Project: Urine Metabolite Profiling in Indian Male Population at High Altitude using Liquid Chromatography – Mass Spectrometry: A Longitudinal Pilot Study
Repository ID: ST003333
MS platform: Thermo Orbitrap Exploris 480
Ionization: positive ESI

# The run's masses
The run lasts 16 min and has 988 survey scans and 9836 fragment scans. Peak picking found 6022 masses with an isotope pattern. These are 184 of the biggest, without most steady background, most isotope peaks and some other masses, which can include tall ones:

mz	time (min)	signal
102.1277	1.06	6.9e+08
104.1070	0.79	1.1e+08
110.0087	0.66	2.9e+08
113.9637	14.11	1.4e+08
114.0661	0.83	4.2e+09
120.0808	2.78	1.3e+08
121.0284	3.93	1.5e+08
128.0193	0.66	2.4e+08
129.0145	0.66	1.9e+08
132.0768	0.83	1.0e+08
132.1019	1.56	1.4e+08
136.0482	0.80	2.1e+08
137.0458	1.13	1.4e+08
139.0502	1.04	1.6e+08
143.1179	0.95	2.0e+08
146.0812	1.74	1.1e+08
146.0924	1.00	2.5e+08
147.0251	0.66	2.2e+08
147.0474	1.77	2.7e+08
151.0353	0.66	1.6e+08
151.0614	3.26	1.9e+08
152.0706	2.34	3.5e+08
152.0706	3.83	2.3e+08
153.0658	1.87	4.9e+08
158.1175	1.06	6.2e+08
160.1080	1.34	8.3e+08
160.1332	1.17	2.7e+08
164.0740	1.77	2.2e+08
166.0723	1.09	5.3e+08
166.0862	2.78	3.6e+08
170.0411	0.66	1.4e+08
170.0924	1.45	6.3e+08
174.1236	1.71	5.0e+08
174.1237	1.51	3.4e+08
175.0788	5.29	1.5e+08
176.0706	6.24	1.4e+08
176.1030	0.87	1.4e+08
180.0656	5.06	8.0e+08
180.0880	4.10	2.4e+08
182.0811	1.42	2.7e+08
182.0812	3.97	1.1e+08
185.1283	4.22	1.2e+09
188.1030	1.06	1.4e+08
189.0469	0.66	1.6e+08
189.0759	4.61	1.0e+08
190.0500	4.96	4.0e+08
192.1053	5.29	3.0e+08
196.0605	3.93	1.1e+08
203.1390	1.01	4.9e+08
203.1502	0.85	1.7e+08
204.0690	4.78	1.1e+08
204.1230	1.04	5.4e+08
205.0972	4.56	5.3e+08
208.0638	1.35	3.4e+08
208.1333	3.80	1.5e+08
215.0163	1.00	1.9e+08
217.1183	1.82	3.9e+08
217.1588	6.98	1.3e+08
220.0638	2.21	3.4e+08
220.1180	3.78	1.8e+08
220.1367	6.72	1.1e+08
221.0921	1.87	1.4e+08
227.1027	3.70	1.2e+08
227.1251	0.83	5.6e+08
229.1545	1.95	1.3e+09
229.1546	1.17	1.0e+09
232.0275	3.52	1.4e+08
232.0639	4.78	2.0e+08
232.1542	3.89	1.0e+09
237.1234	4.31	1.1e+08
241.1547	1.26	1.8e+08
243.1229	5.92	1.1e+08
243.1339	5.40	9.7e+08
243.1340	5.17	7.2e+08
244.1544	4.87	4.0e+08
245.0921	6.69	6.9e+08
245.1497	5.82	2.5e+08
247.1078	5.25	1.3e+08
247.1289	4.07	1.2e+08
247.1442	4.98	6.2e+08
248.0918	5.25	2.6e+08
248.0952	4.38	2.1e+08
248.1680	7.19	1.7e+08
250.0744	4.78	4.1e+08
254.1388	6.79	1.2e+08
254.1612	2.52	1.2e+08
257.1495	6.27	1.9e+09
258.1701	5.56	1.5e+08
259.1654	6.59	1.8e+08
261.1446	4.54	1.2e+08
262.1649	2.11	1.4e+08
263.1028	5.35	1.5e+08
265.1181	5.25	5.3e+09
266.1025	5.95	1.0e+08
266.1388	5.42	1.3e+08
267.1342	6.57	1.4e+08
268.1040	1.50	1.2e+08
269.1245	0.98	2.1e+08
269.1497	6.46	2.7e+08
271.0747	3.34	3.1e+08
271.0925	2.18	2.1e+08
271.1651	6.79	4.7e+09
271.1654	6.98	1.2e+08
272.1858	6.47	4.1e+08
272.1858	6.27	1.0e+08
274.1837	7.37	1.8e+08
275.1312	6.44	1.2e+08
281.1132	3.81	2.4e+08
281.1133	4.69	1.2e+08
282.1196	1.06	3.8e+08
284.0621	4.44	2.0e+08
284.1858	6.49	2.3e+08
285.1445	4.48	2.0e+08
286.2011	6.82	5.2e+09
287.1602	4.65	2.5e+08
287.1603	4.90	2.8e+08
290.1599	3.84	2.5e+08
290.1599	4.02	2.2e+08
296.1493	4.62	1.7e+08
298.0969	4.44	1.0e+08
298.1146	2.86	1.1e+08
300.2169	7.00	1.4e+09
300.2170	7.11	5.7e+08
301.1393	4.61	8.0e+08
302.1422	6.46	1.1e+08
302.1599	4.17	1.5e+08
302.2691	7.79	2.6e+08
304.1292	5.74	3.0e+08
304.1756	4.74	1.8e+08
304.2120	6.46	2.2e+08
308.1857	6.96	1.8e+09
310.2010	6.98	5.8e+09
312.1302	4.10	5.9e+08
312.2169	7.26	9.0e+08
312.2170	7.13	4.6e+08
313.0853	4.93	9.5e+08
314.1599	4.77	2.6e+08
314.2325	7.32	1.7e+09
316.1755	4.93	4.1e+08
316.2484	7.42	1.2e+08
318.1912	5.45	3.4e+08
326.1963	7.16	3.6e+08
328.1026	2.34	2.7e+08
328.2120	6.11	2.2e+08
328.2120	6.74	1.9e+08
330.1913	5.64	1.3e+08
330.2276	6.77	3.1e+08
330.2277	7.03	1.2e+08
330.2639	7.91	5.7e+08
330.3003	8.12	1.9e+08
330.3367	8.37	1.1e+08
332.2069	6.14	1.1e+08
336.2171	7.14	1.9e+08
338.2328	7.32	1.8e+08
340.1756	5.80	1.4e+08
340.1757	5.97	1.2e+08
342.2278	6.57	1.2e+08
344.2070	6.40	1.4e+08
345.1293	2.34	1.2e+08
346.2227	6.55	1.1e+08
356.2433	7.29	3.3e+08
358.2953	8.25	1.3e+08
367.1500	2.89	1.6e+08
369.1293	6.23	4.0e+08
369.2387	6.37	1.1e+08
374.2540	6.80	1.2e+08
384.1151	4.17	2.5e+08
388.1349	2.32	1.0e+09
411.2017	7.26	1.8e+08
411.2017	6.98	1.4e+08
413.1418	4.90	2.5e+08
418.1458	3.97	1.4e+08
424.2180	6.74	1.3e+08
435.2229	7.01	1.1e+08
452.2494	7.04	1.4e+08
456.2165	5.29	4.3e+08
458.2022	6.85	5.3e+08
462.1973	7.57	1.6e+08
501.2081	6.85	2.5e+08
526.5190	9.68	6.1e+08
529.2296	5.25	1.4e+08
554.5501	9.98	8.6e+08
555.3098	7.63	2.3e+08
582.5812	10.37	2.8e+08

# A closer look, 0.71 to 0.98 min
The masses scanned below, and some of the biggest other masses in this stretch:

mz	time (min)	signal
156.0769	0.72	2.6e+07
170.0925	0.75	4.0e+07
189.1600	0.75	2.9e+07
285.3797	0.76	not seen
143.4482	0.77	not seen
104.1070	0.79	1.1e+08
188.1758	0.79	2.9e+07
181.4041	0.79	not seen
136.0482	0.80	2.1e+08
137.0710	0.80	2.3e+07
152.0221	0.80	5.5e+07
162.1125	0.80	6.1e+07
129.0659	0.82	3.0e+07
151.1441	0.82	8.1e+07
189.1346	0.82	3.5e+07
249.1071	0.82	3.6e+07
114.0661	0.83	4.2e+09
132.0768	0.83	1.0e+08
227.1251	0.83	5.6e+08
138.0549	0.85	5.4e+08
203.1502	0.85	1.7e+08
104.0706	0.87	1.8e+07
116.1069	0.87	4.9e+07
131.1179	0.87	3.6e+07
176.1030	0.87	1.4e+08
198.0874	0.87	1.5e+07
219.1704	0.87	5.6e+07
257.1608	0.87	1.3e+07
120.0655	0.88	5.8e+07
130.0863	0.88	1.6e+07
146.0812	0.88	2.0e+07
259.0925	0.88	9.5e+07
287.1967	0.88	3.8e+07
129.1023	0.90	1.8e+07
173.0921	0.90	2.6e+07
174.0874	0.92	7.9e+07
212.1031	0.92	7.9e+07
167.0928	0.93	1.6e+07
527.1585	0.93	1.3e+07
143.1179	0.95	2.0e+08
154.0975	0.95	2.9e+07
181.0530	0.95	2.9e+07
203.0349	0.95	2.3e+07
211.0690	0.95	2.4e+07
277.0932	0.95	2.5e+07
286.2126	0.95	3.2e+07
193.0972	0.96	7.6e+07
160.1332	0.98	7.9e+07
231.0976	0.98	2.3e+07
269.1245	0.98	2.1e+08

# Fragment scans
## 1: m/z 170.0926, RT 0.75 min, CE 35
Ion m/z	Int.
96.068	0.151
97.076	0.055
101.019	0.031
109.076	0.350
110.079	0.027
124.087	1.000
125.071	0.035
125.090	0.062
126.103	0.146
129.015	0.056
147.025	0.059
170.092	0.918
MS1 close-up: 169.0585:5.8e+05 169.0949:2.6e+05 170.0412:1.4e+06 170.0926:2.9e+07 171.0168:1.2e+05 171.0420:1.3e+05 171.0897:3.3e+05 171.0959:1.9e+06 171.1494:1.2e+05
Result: Tentatively 3-methylhistidine, Cn1cncc1CC(N)C(=O)O (C7H11N3O2, [M+H]+). Confidence 0.58. Likely class: Carboxylic acids and derivatives.
Possible structures for C7H11N3O2 [M+H]+ (probability): 3-methylhistidine, Cn1cncc1CC(N)C(=O)O, p=58% | 1-Methyl-L-histidine, Cn1cnc(CC(N)C(=O)O)c1, p=19% | not listed, p=23%
Fragment ions: 97.076: C5H9N2+ (C2H3NO2 lost) | 109.076: C6H9N2+ (CH3NO2 lost) | 124.087: C6H10N3+ (CH2O2 lost) | 126.103: C6H12N3+ (CO2 lost) | 170.092: C7H12N3O2+ precursor

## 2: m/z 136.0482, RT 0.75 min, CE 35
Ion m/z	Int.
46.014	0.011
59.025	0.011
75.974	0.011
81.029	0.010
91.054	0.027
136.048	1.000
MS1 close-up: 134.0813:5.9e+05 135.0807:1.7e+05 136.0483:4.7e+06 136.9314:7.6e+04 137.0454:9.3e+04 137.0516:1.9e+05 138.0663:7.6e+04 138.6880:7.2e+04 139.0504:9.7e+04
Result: The ion is C4H7N3NaO+. Another ion of the same compound would help confirm this.

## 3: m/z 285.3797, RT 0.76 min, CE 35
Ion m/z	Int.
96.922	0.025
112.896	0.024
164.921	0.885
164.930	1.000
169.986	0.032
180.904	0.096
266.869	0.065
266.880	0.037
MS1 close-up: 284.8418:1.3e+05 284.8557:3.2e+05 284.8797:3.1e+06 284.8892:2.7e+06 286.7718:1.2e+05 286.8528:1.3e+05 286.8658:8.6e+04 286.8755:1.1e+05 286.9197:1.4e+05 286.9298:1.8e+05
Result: Likely inorganic or metal-containing ion. Confidence 0.80.

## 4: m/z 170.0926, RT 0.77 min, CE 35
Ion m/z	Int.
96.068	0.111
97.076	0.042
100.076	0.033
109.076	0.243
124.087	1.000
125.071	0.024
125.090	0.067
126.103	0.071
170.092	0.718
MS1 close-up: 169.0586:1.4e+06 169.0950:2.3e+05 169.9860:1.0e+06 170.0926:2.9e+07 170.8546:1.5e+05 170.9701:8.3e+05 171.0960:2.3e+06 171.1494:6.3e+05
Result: Tentatively 3-methylhistidine, Cn1cncc1CC(N)C(=O)O (C7H11N3O2, [M+H]+). Confidence 0.58.
Possible structures for C7H11N3O2 [M+H]+ (probability): 3-methylhistidine, Cn1cncc1CC(N)C(=O)O, p=58% | 1-Methyl-L-histidine, Cn1cnc(CC(N)C(=O)O)c1, p=19% | not listed, p=23%
Fragment ions: 97.076: C5H9N2+ (C2H3NO2 lost) | 109.076: C6H9N2+ (CH3NO2 lost) | 124.087: C6H10N3+ (CH2O2 lost) | 126.103: C6H12N3+ (CO2 lost) | 170.092: C7H12N3O2+ precursor

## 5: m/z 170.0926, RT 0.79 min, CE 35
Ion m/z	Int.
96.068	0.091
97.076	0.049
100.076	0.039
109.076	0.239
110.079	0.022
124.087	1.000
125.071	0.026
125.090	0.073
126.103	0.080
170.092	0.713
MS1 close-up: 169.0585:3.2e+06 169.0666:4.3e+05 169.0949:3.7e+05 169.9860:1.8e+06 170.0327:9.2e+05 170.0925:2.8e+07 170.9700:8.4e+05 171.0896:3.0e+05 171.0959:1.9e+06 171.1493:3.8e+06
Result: Tentatively 3-methylhistidine, Cn1cncc1CC(N)C(=O)O (C7H11N3O2, [M+H]+). Confidence 0.58.
Possible structures for C7H11N3O2 [M+H]+ (probability): 3-methylhistidine, Cn1cncc1CC(N)C(=O)O, p=58% | 1-Methyl-L-histidine, Cn1cnc(CC(N)C(=O)O)c1, p=19% | not listed, p=23%
Fragment ions: 97.076: C5H9N2+ (C2H3NO2 lost) | 109.076: C6H9N2+ (CH3NO2 lost) | 124.087: C6H10N3+ (CH2O2 lost) | 126.103: C6H12N3+ (CO2 lost) | 170.092: C7H12N3O2+ precursor

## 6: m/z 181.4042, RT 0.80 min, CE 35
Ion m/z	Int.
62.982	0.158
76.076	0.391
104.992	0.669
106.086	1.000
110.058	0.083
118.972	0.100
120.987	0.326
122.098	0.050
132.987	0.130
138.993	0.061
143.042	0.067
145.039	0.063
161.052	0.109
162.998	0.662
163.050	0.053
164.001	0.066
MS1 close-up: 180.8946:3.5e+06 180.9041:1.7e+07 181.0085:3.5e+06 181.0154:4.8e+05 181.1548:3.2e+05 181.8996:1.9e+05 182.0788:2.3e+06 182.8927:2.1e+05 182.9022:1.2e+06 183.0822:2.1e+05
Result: Unknown.

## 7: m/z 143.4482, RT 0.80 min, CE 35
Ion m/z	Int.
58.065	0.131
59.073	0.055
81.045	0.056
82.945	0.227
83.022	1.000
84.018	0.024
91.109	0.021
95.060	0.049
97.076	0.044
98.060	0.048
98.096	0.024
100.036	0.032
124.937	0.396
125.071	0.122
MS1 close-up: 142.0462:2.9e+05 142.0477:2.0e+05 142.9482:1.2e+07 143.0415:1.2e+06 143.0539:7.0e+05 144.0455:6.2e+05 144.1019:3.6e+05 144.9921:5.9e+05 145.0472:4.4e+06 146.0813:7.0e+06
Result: Unassigned.

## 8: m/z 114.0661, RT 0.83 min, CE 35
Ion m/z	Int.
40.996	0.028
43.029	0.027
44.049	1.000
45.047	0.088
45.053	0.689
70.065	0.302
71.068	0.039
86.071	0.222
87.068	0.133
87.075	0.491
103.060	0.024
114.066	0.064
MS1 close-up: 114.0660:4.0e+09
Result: The ion is C4H8N3O+. May be an in-source fragment.

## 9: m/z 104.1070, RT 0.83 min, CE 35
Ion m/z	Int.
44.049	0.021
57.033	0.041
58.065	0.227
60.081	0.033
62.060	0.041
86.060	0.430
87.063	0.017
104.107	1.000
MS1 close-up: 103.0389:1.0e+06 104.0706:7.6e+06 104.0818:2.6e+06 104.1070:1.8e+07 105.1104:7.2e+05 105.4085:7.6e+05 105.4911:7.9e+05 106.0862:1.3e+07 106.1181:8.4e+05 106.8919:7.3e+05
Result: The ion is C5H14NO+.

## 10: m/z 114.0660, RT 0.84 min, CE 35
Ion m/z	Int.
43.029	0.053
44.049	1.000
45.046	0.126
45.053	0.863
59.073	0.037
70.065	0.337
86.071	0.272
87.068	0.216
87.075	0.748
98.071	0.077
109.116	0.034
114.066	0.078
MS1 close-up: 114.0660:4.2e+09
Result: The ion is C4H8N3O+. May be an in-source fragment. Much of the strong signal is not assigned to this ion.

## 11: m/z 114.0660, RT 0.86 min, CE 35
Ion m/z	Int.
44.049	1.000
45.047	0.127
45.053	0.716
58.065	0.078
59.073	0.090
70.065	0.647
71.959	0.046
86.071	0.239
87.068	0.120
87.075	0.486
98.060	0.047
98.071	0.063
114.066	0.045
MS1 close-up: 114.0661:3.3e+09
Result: The ion is C4H8N3O+. May be an in-source fragment.

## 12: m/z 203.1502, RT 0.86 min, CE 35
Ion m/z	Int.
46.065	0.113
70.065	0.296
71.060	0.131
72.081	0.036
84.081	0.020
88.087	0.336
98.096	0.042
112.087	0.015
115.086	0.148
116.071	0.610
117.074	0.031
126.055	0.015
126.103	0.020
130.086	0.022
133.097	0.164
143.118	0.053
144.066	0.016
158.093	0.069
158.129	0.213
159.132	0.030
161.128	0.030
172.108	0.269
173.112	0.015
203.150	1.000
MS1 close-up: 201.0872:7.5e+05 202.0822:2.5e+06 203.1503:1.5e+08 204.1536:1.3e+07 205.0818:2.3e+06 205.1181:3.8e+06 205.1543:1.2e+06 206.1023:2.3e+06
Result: Tentatively Symmetric dimethylarginine, CN=C(NC)NCCCC(N)C(=O)O (C8H18N4O2, [M+H]+). Confidence 0.52.
Possible structures for C8H18N4O2 [M+H]+ (probability): Symmetric dimethylarginine, CN=C(NC)NCCCC(N)C(=O)O, p=52% | N,N-dimethylarginine, [H]N=C(NCCCC(N)C(=O)O)N(C)C, p=12% | not listed, p=36%
Fragment ions: 46.065: C2H8N+ | 70.065: C4H8N+ | 71.060: C3H7N2+ | 72.081: C4H10N+ | 88.087: C3H10N3+ | 98.096: C6H12N+ | 115.086: C5H11N2O+ (C3H8N2O lost) | 116.071: C5H10NO2+ (C3H9N3 lost) | 133.097: C5H13N2O2+ (C3H6N2 lost) | 143.118: C7H15N2O+ (CH4N2O lost) | 158.093: C6H12N3O2+ (C2H7N lost) | 158.129: C7H16N3O+ (CH3NO lost) | 161.128: C7H17N2O2+ (CH2N2 lost) | 172.108: C7H14N3O2+ (CH5N lost) | 203.150: C8H19N4O2+ precursor

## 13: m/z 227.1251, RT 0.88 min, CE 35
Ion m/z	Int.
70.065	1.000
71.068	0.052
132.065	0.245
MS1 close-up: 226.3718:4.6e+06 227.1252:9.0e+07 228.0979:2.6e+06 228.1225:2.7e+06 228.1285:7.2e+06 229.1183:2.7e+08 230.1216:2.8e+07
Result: Comes out with scan 8, and the two masses fit one molecule, C4H7N3O, as [M+H]+ there and [2M+H]+ here. Tentatively Creatinine, CN1CC(=O)NC1=N (C4H7N3O, [2M+H]+). Another ion of the same compound would help confirm this. Confidence 0.50.
Fragment ions: 70.065: C4H8N+

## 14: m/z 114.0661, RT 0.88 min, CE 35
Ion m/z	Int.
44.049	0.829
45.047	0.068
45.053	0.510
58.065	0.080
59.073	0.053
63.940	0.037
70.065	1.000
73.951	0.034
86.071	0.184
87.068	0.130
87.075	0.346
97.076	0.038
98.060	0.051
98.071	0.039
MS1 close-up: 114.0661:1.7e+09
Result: Appears at about the same time as scan 13, and the two masses fit one molecule, C4H7N3O, as [2M+H]+ there and [M+H]+ here. So this ion is probably C4H8N3O+.

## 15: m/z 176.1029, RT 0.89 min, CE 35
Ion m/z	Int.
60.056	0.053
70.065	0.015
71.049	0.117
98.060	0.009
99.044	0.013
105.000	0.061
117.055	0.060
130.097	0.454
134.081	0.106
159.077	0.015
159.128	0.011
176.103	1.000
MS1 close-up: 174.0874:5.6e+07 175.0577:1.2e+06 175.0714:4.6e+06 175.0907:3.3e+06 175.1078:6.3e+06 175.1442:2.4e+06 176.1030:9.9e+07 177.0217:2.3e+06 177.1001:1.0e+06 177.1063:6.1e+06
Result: Tentatively 5-Guanidino-2-hydroxypentanoic acid, N=C(N)NCCCC(O)C(=O)O (C6H13N3O3, [M+H]+). Confidence 0.60.
Possible structures for C6H13N3O3 [M+H]+ (probability): 5-Guanidino-2-hydroxypentanoic acid, N=C(N)NCCCC(O)C(=O)O, p=60% | not listed, p=40%
Fragment ions: 71.049: C4H7O+ | 117.055: C5H9O3+ (CH5N3 lost) | 130.097: C5H12N3O+ (CH2O2 lost) | 134.081: C5H12NO3+ (CH2N2 lost) | 176.103: C6H14N3O3+ precursor

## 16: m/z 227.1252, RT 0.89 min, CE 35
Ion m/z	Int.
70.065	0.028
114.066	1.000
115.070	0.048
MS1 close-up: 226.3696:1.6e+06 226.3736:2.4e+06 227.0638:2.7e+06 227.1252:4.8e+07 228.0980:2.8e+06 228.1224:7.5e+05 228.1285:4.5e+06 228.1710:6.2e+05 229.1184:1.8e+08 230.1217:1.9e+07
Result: Comes out with scan 8, and together they fit one molecule, C4H7N3O, as [M+H]+ there and [2M+H]+ here. So this ion is probably C8H15N6O2+.
Fragment ions: 114.066: C4H8N3O+

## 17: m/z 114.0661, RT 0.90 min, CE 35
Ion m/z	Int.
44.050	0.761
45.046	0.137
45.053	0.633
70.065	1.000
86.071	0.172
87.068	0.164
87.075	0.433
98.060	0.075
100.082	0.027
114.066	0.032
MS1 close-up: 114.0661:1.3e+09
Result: Elutes with scan 13, and the two masses fit one molecule, C4H7N3O, as [2M+H]+ there and [M+H]+ here. That would make the ion C4H8N3O+.

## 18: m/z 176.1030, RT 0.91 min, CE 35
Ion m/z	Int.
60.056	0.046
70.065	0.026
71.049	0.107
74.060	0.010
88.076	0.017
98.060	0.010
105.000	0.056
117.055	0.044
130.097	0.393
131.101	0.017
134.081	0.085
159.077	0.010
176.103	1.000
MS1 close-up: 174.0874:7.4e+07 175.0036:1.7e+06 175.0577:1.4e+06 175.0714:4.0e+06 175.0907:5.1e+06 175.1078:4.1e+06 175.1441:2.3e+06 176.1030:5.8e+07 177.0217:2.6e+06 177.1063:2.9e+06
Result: Tentatively 5-Guanidino-2-hydroxypentanoic acid, N=C(N)NCCCC(O)C(=O)O (C6H13N3O3, [M+H]+). Confidence 0.61.
Possible structures for C6H13N3O3 [M+H]+ (probability): 5-Guanidino-2-hydroxypentanoic acid, N=C(N)NCCCC(O)C(=O)O, p=61% | not listed, p=39%
Fragment ions: 70.065: C4H8N+ | 71.049: C4H7O+ | 88.076: C4H10NO+ (C2H4N2O2 lost) | 117.055: C5H9O3+ (CH5N3 lost) | 130.097: C5H12N3O+ (CH2O2 lost) | 134.081: C5H12NO3+ (CH2N2 lost) | 176.103: C6H14N3O3+ precursor

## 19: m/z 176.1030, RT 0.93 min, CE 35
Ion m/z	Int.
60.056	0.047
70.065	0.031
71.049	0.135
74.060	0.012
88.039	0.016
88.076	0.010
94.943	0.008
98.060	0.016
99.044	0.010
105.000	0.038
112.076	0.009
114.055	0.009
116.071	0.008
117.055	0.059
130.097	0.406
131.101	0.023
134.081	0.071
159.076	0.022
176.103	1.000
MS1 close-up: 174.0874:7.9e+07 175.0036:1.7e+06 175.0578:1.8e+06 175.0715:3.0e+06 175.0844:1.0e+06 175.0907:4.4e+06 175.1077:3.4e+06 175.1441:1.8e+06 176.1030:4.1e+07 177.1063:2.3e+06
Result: Tentatively 5-Guanidino-2-hydroxypentanoic acid, N=C(N)NCCCC(O)C(=O)O (C6H13N3O3, [M+H]+). Confidence 0.60.
Possible structures for C6H13N3O3 [M+H]+ (probability): 5-Guanidino-2-hydroxypentanoic acid, N=C(N)NCCCC(O)C(=O)O, p=60% | not listed, p=40%
Fragment ions: 70.065: C4H8N+ | 71.049: C4H7O+ | 117.055: C5H9O3+ (CH5N3 lost) | 130.097: C5H12N3O+ (CH2O2 lost) | 134.081: C5H12NO3+ (CH2N2 lost) | 159.076: C6H11N2O3+ (NH3 lost) | 176.103: C6H14N3O3+ precursor

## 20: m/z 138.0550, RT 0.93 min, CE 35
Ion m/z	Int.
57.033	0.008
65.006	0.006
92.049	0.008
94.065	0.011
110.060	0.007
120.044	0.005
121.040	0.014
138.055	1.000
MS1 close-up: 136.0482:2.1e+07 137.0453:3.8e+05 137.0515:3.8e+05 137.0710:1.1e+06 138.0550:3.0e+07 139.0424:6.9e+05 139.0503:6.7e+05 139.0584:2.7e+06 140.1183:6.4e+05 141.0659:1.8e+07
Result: The ion is C7H8NO2+. Confidence 1.00.
Fragment ions: 57.033: C3H5O+ (C4H3NO lost) | 92.049: C6H6N+ (CH2O2 lost) | 94.065: C6H8N+ (CO2 lost) | 110.060: C6H8NO+ (CO lost) | 120.044: C7H6NO+ (H2O lost) | 138.055: C7H8NO2+ precursor

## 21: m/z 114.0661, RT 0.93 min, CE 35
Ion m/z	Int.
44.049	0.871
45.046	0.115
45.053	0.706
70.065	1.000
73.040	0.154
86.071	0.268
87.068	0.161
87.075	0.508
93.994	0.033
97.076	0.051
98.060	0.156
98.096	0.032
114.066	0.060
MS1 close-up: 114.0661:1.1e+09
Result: Comes out with scan 13, and the two masses fit one molecule, C4H7N3O, as [2M+H]+ there and [M+H]+ here. That would make the ion C4H8N3O+.

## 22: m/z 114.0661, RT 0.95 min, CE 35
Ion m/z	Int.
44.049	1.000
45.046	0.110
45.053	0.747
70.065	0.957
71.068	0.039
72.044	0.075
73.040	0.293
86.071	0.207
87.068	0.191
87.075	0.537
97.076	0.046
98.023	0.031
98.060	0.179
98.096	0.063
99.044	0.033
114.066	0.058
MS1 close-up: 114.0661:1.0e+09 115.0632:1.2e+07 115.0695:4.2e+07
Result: Elutes with scan 13, and together they fit one molecule, C4H7N3O, as [2M+H]+ there and [M+H]+ here. [M+H]+ of C4H7N3O; a weak lead is Creatinine, CN1CC(=O)NC1=N or something close to it.

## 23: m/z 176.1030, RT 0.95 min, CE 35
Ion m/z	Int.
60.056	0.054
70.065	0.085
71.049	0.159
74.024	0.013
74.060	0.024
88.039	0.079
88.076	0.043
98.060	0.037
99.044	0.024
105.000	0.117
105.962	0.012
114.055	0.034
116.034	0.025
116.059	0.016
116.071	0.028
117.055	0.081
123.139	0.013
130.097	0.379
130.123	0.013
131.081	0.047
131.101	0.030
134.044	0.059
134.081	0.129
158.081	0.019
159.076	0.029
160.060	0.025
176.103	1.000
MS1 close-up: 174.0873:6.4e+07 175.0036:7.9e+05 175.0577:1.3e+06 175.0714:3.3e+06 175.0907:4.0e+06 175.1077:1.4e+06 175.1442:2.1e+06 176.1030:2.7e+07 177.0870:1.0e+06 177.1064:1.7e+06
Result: Tentatively 5-Guanidino-2-hydroxypentanoic acid, N=C(N)NCCCC(O)C(=O)O (C6H13N3O3, [M+H]+). Confidence 0.52.
Possible structures for C6H13N3O3 [M+H]+ (probability): 5-Guanidino-2-hydroxypentanoic acid, N=C(N)NCCCC(O)C(=O)O, p=52% | 4-(diaminomethylideneamino)-2-hydroxypentanoic acid, CC(CC(O)C(=O)O)N=C(N)N, p=4% | not listed, p=44%
Fragment ions: 70.065: C4H8N+ | 71.049: C4H7O+ | 74.060: C3H8NO+ | 88.039: C3H6NO2+ (C3H8N2O lost) | 88.076: C4H10NO+ (C2H4N2O2 lost) | 98.060: C5H8NO+ (CH6N2O2 lost) | 99.044: C5H7O2+ (CH7N3O lost) | 114.055: C5H8NO2+ (CH6N2O lost) | 116.034: C4H6NO3+ (C2H8N2 lost) | 116.071: C5H10NO2+ (CH4N2O lost) | 117.055: C5H9O3+ (CH5N3 lost) | 130.097: C5H12N3O+ (CH2O2 lost) | 131.081: C5H11N2O2+ (CH3NO lost) | 134.081: C5H12NO3+ (CH2N2 lost) | 159.076: C6H11N2O3+ (NH3 lost) | 176.103: C6H14N3O3+ precursor

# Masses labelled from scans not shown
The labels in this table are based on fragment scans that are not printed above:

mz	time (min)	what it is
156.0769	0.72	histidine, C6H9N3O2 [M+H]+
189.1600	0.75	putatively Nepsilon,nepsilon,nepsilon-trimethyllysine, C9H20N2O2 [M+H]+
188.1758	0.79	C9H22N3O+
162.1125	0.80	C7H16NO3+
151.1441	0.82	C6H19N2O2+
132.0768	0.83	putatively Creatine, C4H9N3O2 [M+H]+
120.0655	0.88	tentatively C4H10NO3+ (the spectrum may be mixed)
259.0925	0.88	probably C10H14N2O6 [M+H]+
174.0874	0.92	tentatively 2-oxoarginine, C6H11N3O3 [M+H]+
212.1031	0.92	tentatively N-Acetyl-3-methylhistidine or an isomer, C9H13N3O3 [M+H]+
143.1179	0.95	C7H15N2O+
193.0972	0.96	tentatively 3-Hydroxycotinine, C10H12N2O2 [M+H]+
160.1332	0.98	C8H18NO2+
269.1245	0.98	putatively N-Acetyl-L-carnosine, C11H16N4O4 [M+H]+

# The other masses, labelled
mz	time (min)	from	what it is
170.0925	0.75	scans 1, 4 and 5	tentatively 3-methylhistidine, C7H11N3O2 [M+H]+
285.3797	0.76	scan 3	probably an inorganic or metal-containing ion (not in the survey scan, so doubtful)
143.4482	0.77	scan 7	unlabelled
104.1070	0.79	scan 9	probably C5H14NO+
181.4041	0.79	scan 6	unlabelled
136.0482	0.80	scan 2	probably C4H7N3NaO+
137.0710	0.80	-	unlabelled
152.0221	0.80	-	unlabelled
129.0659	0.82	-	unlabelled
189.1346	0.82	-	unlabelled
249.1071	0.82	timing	probably [2M+Na]+ of the molecule that gives 227.1251 (tentatively Creatinine)
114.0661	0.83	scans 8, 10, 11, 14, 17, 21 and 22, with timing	tentatively Creatinine or an isomer, C4H7N3O [M+H]+, though it may just be [M+H-H2O]+ of the molecule that gives 132.0768 (putatively Creatine)
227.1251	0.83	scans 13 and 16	tentatively Creatinine, C4H7N3O [2M+H]+
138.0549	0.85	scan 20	C7H8NO2+
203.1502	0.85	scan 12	tentatively Symmetric dimethylarginine, C8H18N4O2 [M+H]+
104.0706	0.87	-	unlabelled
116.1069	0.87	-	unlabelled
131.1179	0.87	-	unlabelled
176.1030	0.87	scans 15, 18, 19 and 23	tentatively 5-Guanidino-2-hydroxypentanoic acid, C6H13N3O3 [M+H]+
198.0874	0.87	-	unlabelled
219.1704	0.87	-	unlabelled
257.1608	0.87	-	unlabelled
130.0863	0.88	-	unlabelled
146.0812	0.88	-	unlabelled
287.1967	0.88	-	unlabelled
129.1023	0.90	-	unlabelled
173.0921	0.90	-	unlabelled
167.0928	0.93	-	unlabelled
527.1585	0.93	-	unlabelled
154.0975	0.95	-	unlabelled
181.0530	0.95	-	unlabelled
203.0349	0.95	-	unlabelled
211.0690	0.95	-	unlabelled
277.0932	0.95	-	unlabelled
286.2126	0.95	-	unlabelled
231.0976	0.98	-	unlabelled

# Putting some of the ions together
- At 0.83 min, 2 masses probably come from one molecule, tentatively Creatinine (C4H7N3O): 227.1251 [2M+H]+ and 249.1071 [2M+Na]+.